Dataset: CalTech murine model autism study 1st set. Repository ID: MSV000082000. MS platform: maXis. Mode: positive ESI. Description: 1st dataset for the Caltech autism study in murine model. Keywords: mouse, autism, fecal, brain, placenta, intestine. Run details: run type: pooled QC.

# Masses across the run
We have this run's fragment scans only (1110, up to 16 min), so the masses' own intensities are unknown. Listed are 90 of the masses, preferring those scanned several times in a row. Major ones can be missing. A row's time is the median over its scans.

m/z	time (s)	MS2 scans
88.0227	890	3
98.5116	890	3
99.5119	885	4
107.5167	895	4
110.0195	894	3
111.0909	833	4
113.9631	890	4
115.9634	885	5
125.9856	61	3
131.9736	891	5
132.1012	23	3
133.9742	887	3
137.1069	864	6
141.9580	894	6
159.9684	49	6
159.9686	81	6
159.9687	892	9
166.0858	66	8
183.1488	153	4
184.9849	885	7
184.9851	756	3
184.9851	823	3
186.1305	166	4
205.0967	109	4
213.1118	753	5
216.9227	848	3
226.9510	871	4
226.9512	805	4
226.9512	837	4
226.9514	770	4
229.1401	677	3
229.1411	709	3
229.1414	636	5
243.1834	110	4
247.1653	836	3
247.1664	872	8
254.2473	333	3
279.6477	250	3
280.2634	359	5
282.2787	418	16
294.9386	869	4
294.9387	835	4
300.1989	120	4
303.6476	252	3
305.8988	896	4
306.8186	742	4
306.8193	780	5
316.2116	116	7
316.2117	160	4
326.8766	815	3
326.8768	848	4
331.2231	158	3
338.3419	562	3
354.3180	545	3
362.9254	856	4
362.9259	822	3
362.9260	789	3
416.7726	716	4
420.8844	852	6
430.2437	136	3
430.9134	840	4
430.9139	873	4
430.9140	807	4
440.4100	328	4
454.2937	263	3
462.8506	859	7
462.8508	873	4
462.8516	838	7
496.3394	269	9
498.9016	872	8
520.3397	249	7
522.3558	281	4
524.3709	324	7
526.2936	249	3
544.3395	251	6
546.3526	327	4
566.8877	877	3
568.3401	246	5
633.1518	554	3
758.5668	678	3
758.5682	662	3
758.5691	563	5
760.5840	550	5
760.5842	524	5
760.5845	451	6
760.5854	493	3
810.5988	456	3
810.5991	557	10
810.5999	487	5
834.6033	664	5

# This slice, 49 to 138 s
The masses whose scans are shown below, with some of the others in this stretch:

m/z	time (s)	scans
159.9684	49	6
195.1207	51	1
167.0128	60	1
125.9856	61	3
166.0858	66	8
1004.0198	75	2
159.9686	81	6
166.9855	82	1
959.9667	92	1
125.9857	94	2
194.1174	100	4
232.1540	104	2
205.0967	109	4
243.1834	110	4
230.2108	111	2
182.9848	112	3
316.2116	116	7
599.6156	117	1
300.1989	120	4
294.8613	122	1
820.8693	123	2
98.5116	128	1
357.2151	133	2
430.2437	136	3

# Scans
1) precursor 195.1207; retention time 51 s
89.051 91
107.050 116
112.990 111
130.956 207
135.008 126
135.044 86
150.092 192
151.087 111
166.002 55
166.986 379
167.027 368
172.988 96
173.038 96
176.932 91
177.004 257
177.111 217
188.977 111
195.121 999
Neutral losses: H2O to 177.111. Formula: undetermined. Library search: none.

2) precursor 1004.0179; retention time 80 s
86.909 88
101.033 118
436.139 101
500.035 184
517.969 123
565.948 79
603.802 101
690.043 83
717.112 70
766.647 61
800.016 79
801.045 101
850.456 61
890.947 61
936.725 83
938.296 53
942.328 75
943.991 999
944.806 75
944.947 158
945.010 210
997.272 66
Neutral losses: C3H9N to 944.947, C2H4O2 to 943.991. Formula: undetermined. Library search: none.

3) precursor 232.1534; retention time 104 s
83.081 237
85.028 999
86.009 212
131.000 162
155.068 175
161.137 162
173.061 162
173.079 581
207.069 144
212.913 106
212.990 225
Neutral losses: C3H9N to 173.079. Ranked ion formulas (unconfirmed): C11H22NO4+ 0.19. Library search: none.

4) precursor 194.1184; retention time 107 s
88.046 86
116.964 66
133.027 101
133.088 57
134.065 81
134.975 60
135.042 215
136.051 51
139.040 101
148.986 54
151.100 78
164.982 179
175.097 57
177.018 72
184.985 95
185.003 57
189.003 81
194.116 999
Best ion formula, uncertain: C11H16NO2+. This scan alone may not settle the call.

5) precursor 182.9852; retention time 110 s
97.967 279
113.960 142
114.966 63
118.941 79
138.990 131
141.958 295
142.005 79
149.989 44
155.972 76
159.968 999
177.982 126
Likely inorganic or metal-containing ion.

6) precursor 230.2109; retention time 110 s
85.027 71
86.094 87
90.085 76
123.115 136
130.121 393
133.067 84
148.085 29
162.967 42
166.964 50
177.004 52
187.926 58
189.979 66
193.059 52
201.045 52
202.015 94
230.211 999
C13H28NO2+; most likely C13H27NO2 as [M+H]+. No structure assigned.

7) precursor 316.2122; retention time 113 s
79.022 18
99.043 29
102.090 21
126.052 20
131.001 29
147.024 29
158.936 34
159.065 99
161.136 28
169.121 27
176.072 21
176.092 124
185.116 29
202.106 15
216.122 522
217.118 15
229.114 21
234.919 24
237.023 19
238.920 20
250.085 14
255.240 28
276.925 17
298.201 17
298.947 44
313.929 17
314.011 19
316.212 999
C16H30NO5+; most likely C16H29NO5 as [M+H]+. No structure assigned.
Peak formulas, by exact mass: 99.043: C5H7O2+ | 102.090: C5H12NO+ | 159.065: C7H11O4+ | 169.121: C10H17O2+ | 176.092: C7H14NO4+ | 185.116: C10H17O3+ | 216.122: C10H18NO4+ | 316.212: C16H30NO5+ (precursor)
Ranked candidates for C16H29NO5 [M+H]+: COC(=O)CCC(=O)OCCN1C(C)(C)CC(O)CC1(C)C, p=21% | C=C(CC(=O)OC)OOCCN1C(C)(C)CC(O)CC1(C)C, p=19% | other, p=60%

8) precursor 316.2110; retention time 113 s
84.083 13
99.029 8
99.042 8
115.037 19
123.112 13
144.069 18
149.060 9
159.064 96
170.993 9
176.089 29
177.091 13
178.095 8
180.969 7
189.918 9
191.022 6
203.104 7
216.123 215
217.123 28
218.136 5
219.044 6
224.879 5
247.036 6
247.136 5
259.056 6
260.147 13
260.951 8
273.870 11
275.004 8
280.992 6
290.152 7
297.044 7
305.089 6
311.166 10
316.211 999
C16H30NO5+; most likely C16H29NO5 as [M+H]+. No structure assigned. This scan alone may not settle the call.
Peak formulas, by exact mass: 159.064: C7H11O4+ | 216.123: C10H18NO4+ | 260.147: C12H22NO5+ (C4H8 lost) | 316.211: C16H30NO5+ (precursor)
Ranked candidates for C16H29NO5 [M+H]+: COC(=O)CCC(=O)OCCN1C(C)(C)CC(O)CC1(C)C, p=13% | C=C(CC(=O)OC)OOCCN1C(C)(C)CC(O)CC1(C)C, p=8% | other, p=79%

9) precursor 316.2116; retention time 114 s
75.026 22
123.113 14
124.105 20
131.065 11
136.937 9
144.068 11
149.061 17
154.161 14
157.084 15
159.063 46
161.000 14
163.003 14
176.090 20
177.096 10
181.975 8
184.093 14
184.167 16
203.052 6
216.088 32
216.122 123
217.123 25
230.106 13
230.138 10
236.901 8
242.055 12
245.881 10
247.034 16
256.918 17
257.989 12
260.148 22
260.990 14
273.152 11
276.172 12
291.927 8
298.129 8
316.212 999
Best ion formula, uncertain: C16H30NO5+. This scan alone may not settle the call.

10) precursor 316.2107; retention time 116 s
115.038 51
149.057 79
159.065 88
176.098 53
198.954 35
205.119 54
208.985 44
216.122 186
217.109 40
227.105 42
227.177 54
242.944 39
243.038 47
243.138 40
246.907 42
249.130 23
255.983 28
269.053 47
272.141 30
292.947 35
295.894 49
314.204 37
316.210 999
Ion formula C16H30NO5+; adduct and structure open. This scan alone may not settle the call.

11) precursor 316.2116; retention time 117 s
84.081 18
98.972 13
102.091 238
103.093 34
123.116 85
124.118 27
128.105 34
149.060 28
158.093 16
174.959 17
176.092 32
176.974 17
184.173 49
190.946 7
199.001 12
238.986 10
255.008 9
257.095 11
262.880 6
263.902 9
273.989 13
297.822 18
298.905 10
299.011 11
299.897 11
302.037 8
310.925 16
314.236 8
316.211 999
Best ion formula, uncertain: C16H30NO5+.
Peak formulas, by exact mass: 84.081: C5H10N+ | 102.091: C5H12NO+ | 123.116: C9H15+ | 128.105: C7H14NO+ | 149.060: C9H9O2+ | 176.092: C7H14NO4+ | 316.211: C16H30NO5+ (precursor)
Ranked candidates for C16H29NO5 [M+H]+: COC(=O)CCC(=O)OCCN1C(C)(C)CC(O)CC1(C)C, p=38% | other, p=62%

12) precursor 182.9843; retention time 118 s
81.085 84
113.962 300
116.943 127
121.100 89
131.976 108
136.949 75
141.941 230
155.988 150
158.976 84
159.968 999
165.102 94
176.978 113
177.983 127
Likely inorganic or metal-containing ion. This scan alone may not settle the call.

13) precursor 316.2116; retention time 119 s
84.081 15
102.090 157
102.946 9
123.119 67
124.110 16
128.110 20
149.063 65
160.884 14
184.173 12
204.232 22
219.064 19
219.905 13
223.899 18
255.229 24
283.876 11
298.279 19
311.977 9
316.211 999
Best ion formula, uncertain: C16H30NO5+. This scan alone may not settle the call.

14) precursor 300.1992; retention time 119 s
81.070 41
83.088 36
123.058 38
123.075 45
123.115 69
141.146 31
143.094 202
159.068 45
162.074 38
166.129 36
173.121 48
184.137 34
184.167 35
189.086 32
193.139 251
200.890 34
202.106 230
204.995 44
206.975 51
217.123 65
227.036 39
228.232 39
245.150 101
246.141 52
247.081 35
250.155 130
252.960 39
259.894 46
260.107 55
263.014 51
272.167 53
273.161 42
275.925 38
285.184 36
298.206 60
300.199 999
Best ion formula, uncertain: C12H30NO7+. This spectrum alone may not be enough to confirm it.

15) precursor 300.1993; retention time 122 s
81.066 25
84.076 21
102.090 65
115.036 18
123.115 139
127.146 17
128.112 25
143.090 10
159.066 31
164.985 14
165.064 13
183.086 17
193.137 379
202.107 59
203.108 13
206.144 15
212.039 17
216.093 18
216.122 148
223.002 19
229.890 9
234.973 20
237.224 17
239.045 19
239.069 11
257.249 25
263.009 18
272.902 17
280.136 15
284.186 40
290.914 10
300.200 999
Best ion formula, uncertain: C12H30NO7+. This spectrum alone may not be enough to confirm it.

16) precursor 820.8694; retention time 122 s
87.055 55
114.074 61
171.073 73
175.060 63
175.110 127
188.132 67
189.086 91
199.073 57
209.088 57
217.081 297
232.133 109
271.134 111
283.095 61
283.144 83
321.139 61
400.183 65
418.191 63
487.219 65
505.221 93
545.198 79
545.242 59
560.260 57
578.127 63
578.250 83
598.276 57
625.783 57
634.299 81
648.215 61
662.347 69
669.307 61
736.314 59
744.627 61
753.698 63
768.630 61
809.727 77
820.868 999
Formula: undetermined. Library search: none.

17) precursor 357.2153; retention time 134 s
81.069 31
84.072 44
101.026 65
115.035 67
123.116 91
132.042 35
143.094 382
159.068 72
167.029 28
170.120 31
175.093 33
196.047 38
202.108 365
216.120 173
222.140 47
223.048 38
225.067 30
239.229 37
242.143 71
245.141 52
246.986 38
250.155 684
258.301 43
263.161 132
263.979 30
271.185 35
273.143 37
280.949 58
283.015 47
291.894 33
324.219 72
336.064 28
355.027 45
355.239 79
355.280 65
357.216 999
Ranked ion formulas (unconfirmed): C21H29N2O3+ 0.09. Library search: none.

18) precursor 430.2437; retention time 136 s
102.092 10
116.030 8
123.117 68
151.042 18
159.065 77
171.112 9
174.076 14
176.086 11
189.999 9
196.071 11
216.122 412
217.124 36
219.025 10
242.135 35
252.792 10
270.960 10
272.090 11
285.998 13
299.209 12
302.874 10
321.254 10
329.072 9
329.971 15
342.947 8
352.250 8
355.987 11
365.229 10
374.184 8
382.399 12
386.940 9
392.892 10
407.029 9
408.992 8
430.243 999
Likely COC(=O)CCC(=O)OCCN1C(C)(C)CC(OC(=O)CCC(=O)OC)CC1(C)C (C21H35NO8, [M+H]+).
Peak formulas, by exact mass: 123.117: C9H15+ | 159.065: C7H11O4+ from *CCOC(=O)CCC(=O)OC | 216.122: C10H18NO4+ | 430.243: C21H36NO8+ (precursor)
Ranked candidates for C21H35NO8 [M+H]+: COC(=O)CCC(=O)OCCN1C(C)(C)CC(OC(=O)CCC(=O)OC)CC1(C)C, p=73% | other, p=27%

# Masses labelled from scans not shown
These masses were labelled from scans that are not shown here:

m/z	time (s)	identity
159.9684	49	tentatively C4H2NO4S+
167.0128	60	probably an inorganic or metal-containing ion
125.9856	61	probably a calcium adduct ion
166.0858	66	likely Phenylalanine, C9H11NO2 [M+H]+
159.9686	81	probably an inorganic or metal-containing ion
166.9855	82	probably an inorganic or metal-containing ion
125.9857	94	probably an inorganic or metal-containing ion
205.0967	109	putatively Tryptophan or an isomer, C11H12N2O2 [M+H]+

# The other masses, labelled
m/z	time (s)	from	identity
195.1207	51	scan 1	unassigned
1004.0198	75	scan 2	unassigned
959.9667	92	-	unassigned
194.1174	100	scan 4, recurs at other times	tentatively C11H16NO2+ (perhaps background, or a peak's tail)
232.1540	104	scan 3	unassigned
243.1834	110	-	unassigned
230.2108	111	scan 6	probably C13H27NO2 [M+H]+
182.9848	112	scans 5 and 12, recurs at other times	probably an inorganic or metal-containing ion (perhaps background, or a peak's tail)
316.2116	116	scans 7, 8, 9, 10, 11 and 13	probably C16H29NO5 [M+H]+
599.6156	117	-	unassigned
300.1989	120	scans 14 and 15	tentatively C12H30NO7+
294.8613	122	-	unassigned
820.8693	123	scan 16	unassigned
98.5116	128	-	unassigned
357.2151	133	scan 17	unassigned
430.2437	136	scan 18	likely COC(=O)CCC(=O)OCCN1C(C)(C)CC(OC(=O)CCC(=O)OC)CC1(C)C, C21H35NO8 [M+H]+, usually a lab contaminant